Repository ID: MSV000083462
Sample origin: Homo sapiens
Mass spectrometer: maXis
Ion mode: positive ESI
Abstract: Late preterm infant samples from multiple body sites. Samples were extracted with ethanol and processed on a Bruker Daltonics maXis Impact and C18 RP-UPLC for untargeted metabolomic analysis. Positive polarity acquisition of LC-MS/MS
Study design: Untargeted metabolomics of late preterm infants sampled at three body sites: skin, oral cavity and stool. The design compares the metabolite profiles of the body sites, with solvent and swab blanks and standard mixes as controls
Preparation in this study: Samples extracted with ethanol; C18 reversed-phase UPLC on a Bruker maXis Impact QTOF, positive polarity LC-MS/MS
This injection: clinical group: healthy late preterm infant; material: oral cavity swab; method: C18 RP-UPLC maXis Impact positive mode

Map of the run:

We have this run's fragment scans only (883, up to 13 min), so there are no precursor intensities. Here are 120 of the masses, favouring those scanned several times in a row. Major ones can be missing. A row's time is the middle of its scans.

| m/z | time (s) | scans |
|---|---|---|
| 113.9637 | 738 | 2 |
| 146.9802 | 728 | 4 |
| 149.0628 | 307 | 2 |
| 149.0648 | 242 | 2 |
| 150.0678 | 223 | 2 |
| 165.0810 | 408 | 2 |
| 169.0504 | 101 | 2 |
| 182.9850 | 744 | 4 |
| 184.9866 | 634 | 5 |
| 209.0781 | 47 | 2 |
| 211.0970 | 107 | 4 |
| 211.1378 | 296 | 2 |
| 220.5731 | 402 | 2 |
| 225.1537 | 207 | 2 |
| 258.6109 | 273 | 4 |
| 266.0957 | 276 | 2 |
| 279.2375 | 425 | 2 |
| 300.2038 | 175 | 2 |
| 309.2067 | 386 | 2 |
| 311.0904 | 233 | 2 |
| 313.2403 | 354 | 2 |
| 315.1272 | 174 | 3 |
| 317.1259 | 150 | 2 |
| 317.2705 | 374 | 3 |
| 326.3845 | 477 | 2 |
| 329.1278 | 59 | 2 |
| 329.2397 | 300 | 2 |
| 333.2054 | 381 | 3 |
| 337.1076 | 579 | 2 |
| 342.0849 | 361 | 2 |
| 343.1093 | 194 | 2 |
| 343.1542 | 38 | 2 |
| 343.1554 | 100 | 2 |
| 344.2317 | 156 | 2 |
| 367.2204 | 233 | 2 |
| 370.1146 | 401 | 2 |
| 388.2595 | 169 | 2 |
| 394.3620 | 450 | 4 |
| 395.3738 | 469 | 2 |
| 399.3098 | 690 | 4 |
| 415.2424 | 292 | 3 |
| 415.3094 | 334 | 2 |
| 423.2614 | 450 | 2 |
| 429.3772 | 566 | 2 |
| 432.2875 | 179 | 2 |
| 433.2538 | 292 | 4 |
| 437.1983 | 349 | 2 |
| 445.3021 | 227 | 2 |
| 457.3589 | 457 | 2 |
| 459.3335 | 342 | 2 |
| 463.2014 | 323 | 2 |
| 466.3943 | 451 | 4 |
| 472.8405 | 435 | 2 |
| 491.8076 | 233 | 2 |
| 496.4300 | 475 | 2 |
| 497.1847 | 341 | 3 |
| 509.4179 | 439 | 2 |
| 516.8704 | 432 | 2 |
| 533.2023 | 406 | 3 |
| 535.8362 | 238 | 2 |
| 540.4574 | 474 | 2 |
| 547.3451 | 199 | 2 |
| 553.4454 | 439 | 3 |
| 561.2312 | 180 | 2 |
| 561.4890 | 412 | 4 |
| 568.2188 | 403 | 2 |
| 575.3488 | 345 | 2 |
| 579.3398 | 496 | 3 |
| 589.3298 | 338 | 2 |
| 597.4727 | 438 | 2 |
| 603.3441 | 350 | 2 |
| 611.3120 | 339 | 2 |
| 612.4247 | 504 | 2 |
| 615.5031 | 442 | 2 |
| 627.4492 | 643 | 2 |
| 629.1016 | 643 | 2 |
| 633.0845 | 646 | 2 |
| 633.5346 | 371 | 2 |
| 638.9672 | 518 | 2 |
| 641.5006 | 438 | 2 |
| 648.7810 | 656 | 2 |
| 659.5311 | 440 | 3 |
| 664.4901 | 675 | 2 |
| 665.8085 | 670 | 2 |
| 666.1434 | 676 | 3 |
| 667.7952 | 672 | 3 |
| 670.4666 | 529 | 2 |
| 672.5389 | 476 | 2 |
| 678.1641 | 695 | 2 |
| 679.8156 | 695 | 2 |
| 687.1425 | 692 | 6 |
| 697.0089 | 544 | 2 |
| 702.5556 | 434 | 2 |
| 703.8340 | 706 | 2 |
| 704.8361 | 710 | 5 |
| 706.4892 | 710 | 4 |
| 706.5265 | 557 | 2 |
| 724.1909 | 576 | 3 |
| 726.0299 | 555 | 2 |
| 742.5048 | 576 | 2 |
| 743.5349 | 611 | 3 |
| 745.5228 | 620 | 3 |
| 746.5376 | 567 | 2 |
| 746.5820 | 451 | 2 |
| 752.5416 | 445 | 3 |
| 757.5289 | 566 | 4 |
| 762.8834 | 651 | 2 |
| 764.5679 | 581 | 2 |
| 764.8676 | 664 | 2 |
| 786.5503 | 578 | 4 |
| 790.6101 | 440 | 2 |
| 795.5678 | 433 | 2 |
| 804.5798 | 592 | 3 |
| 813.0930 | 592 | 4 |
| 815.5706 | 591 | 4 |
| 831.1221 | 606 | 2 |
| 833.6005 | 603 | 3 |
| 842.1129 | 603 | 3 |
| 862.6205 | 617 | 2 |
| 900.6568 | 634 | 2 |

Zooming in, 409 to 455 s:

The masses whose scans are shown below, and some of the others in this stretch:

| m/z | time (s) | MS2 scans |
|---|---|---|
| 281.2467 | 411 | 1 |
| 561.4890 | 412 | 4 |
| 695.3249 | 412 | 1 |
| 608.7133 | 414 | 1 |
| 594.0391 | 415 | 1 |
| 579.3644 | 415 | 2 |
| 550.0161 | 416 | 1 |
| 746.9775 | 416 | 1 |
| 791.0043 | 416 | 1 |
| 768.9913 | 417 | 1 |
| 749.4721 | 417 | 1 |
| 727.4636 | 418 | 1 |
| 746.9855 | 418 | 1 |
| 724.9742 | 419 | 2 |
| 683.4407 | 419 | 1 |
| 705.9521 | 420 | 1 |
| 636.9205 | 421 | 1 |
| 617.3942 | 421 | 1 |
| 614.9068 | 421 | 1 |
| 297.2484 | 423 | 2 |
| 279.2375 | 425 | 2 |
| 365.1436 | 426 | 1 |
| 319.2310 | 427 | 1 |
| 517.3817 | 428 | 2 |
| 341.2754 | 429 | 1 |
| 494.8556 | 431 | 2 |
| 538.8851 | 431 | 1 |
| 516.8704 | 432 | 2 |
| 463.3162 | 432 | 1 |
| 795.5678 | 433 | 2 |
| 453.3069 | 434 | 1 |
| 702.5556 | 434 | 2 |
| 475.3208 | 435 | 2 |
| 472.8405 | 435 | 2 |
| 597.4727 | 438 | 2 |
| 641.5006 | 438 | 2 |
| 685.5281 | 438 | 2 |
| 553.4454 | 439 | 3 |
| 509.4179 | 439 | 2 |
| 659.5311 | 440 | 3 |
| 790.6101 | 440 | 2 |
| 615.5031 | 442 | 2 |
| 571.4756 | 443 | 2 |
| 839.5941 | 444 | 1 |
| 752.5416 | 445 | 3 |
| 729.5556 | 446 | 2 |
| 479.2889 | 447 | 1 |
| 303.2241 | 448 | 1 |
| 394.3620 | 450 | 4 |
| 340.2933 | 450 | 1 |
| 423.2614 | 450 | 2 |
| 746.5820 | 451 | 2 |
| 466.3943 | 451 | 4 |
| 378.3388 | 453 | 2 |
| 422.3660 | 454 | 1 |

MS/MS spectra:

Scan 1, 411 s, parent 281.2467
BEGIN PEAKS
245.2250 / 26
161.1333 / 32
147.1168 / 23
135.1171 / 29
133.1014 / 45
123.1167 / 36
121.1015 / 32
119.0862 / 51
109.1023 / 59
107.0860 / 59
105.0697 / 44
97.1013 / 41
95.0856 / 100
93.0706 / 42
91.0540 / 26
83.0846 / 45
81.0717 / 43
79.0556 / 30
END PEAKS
Composition C18H33O2+; not identified further. This scan alone may not settle the call. Confidence 0.97.
Fragment ions:
79.0556 = C6H7+
81.0717 = C6H9+
83.0846 = C6H11+
91.0540 = C7H7+
93.0706 = C7H9+
95.0856 = C7H11+
97.1013 = C7H13+
105.0697 = C8H9+
107.0860 = C8H11+
109.1023 = C8H13+
119.0862 = C9H11+
121.1015 = C9H13+
123.1167 = C9H15+
133.1014 = C10H13+
135.1171 = C10H15+
147.1168 = C11H15+
245.2250 = C18H29+ (2 H2O lost)

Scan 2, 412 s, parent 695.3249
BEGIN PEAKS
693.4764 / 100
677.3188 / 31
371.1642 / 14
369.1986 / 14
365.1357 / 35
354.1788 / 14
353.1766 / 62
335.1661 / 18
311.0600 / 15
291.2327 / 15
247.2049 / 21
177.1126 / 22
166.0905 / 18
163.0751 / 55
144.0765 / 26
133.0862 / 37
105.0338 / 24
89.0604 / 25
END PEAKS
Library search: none. No formula scored well. Mass differences fit H2O to 677.3188. By mass alone: 89.0604 C4H9O2+. Possible markers: 89.0604 (polyethylene glycol unit).

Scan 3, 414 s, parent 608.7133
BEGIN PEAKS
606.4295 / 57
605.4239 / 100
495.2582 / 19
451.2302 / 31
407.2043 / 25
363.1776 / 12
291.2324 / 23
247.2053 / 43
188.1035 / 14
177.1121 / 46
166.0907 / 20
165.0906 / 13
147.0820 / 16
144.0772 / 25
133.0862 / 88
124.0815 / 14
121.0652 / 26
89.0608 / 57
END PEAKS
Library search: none. No formula scored well. By mass alone: 89.0608 C4H9O2+. Possible markers: 89.0608 (polyethylene glycol unit).

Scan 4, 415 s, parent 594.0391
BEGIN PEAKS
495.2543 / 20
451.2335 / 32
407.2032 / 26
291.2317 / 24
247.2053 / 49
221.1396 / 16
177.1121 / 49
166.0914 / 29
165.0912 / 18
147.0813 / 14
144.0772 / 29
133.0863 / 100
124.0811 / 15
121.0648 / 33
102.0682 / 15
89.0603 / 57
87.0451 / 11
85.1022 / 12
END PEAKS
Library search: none. No formula scored well. By mass alone: 89.0603 C4H9O2+, 87.0451 C4H7O2+, 85.1022 C6H13+. Possible markers: 89.0603 (polyethylene glycol unit).

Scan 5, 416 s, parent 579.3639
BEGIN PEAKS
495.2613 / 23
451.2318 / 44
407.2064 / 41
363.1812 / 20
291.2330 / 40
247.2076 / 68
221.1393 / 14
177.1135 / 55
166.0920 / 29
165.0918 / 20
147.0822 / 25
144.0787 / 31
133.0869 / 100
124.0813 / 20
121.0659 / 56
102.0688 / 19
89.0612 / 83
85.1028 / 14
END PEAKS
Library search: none. No formula scored well. By mass alone: 89.0612 C4H9O2+, 85.1028 C6H13+. Possible markers: 89.0612 (polyethylene glycol unit).

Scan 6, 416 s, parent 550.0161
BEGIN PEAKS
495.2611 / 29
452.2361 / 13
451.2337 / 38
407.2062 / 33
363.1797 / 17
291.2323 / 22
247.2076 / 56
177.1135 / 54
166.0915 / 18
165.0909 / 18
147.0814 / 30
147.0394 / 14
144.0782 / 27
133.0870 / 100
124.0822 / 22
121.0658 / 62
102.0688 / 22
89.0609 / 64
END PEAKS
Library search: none. No formula scored well. By mass alone: 89.0609 C4H9O2+. Possible markers: 89.0609 (polyethylene glycol unit).

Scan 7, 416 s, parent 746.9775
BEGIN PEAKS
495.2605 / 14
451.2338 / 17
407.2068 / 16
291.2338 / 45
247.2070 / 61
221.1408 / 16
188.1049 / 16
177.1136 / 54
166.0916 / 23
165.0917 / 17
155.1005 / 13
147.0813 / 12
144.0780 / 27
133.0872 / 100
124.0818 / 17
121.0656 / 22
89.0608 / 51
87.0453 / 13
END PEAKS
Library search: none. No formula scored well. By mass alone: 89.0608 C4H9O2+, 87.0453 C4H7O2+. Possible markers: 89.0608 (polyethylene glycol unit).

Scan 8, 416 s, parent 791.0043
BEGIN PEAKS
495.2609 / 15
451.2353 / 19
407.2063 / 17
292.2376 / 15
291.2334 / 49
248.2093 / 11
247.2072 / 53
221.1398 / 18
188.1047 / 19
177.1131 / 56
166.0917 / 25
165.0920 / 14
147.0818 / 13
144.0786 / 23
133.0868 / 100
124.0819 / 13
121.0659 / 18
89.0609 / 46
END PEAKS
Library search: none. No formula scored well. By mass alone: 89.0609 C4H9O2+. Possible markers: 89.0609 (polyethylene glycol unit).

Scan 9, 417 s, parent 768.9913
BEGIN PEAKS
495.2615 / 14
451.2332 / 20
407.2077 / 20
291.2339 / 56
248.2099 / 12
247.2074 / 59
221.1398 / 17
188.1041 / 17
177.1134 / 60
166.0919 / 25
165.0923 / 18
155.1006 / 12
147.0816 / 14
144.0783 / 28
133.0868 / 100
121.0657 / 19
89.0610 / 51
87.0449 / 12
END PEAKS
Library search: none. No formula scored well. By mass alone: 89.0610 C4H9O2+, 87.0449 C4H7O2+. Possible markers: 89.0610 (polyethylene glycol unit).

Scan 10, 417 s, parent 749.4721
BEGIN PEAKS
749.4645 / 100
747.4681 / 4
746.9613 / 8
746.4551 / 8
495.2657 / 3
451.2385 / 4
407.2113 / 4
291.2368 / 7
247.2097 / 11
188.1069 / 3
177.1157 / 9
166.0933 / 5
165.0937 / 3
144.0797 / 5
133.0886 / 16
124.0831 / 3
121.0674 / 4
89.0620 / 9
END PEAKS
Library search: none. No formula scored well.

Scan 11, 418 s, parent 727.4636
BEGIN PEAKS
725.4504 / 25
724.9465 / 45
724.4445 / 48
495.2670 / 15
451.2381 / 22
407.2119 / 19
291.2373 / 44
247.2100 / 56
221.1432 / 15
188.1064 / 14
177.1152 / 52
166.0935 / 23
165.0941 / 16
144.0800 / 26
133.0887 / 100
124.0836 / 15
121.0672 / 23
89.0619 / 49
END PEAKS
Tentative composition C37H68NaO12+. This ion alone may not settle the call.

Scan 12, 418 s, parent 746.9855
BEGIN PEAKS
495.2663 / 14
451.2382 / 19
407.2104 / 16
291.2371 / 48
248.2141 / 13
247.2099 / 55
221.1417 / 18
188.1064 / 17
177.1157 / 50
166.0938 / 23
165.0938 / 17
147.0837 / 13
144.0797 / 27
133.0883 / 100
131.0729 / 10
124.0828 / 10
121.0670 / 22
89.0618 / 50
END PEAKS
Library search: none. No formula scored well. By mass alone: 89.0618 C4H9O2+. Possible markers: 89.0618 (polyethylene glycol unit).

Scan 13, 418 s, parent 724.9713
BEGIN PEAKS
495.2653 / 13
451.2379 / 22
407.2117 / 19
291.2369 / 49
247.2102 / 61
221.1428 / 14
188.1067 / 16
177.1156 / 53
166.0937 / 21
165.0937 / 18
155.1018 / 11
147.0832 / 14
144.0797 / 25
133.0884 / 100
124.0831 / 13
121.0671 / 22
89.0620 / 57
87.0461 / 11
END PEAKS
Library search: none. No formula scored well. By mass alone: 87.0461 C4H7O2+.

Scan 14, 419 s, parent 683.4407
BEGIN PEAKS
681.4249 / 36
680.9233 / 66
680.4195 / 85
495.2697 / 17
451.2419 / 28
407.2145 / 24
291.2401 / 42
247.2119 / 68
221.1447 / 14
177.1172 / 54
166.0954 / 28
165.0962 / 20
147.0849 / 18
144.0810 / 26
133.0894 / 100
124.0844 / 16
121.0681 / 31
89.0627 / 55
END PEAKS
Tentative composition C35H64NaO11+. This scan alone may not settle the call.

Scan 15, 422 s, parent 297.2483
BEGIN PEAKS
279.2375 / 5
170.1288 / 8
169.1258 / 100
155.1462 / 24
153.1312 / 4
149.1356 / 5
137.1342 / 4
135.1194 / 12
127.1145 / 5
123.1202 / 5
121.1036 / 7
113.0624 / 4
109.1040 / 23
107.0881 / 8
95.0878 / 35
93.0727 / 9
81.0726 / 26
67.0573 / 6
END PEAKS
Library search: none. No formula scored well. By mass alone: 121.1036 C9H13+, 95.0878 C7H11+.

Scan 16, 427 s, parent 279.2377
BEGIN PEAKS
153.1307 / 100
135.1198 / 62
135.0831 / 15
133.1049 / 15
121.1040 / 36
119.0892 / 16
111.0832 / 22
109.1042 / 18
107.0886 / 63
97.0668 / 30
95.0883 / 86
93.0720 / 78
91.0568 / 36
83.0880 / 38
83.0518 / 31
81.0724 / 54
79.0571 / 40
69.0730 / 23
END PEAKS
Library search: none. No formula scored well.

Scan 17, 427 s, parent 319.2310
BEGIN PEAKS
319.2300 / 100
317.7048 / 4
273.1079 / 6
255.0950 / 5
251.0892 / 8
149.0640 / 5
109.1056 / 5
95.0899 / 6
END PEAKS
Tentative composition C20H31O3+. This scan alone may not settle the call.

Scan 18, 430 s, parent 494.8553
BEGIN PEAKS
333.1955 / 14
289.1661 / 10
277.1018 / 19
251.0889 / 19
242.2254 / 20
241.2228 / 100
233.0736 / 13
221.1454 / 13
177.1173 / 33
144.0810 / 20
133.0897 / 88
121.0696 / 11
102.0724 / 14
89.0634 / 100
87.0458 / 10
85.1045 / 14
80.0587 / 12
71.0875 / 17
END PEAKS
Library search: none. No formula scored well. By mass alone: 87.0458 C4H7O2+, 71.0875 C5H11+.

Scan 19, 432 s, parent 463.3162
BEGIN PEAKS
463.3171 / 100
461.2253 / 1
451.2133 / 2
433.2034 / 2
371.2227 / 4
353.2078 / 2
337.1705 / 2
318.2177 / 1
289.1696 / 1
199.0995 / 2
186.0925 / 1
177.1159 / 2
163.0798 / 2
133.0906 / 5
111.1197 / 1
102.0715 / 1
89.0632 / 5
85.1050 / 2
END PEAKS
Tentative composition C24H44N2NaO5+. This ion alone may not settle the call.

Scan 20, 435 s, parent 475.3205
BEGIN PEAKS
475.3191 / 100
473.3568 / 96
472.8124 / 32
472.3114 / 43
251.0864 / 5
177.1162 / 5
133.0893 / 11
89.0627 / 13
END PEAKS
Tentative composition C27H43N2O5+. The call may need more than this one scan. Much of the strong signal is not assigned to this ion.

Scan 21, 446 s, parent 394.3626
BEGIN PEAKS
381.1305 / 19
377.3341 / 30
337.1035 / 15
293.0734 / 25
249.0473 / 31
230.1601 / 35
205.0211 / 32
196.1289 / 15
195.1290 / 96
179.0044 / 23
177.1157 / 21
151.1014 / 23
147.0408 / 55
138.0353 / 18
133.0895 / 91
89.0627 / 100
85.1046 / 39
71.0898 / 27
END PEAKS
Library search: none. No formula scored well. Mass differences fit NH3 to 377.3341.

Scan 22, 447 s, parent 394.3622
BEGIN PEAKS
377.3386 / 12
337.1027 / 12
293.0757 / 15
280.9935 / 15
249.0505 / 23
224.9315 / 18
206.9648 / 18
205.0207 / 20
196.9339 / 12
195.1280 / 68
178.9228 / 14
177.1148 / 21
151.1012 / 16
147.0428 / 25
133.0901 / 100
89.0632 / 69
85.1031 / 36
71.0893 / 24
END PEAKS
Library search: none. No formula scored well. Mass differences fit NH3 to 377.3386. By mass alone: 85.1031 C6H13+.

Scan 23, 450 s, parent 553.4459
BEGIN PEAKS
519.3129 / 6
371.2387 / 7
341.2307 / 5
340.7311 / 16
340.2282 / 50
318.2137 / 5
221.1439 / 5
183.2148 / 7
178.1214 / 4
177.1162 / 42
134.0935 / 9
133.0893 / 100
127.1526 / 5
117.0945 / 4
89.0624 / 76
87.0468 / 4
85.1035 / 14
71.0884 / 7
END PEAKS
Tentative composition C28H61N2O8+. This ion alone may not settle the call. Much of the strong signal is not assigned to this ion.

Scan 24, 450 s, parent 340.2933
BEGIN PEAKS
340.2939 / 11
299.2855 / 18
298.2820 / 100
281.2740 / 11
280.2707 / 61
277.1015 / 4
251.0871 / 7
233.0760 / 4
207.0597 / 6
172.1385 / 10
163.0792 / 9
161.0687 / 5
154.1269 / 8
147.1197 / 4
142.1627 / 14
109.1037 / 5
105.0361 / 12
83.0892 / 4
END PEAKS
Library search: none. No formula scored well. Mass differences fit C2H2O to 298.2820, C2H4O2 to 280.2707.

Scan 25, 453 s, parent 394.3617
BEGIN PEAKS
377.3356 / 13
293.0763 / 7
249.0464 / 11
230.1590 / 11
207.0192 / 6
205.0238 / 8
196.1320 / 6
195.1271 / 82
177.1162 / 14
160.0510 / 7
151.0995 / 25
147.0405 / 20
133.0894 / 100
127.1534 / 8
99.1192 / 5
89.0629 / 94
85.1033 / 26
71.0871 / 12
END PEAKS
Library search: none. No formula scored well. Mass differences fit NH3 to 377.3356. By mass alone: 85.1033 C6H13+, 71.0871 C5H11+.

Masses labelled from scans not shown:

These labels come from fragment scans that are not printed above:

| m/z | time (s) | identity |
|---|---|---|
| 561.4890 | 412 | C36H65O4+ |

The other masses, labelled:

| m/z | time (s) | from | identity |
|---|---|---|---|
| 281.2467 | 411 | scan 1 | probably C18H33O2+ |
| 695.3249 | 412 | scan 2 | unknown |
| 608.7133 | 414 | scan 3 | unknown |
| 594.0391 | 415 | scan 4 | unknown |
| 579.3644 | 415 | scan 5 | unknown |
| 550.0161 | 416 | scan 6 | unknown |
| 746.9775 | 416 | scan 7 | unknown |
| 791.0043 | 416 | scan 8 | unknown |
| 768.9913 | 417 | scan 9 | unknown |
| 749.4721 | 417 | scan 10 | unknown |
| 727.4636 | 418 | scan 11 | tentatively C37H68NaO12+ |
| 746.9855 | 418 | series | likely a PEG-type polymer or detergent, in a series with steps of C2H4O |
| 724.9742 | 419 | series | likely a PEG-type polymer or detergent, in a series with steps of C2H4O |
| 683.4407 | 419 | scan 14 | tentatively C35H64NaO11+ |
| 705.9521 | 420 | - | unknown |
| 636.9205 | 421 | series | likely a PEG-type polymer or detergent, in a series with steps of C2H4O |
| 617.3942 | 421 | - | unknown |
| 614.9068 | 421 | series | likely a PEG-type polymer or detergent, in a series with steps of C2H4O |
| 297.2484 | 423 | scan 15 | unknown |
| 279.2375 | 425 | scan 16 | unknown |
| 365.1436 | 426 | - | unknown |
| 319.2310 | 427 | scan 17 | tentatively C20H31O3+ |
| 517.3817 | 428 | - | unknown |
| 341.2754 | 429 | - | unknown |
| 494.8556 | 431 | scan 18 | unknown |
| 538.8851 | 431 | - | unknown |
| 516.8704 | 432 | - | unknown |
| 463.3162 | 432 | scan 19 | tentatively C24H44N2NaO5+ |
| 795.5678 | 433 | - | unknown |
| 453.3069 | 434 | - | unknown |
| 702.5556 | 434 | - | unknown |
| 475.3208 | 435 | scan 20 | tentatively C27H43N2O5+ (the spectrum may be mixed) |
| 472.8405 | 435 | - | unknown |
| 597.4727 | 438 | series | likely a PEG-type polymer or detergent, in a series with steps of C2H4O |
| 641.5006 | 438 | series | likely a PEG-type polymer or detergent, in a series with steps of C2H4O |
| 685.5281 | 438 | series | likely a PEG-type polymer or detergent, in a series with steps of C2H4O |
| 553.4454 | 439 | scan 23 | tentatively C28H61N2O8+ (the spectrum may be mixed) |
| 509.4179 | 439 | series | likely a PEG-type polymer or detergent, in a series with steps of C2H4O |
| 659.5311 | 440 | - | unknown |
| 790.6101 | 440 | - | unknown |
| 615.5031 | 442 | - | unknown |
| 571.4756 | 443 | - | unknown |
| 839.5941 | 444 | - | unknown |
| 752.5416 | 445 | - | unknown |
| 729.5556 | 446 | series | likely a PEG-type polymer or detergent, in a series with steps of C2H4O |
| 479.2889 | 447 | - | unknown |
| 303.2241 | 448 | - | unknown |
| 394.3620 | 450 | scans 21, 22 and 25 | unknown |
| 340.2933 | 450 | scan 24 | unknown |
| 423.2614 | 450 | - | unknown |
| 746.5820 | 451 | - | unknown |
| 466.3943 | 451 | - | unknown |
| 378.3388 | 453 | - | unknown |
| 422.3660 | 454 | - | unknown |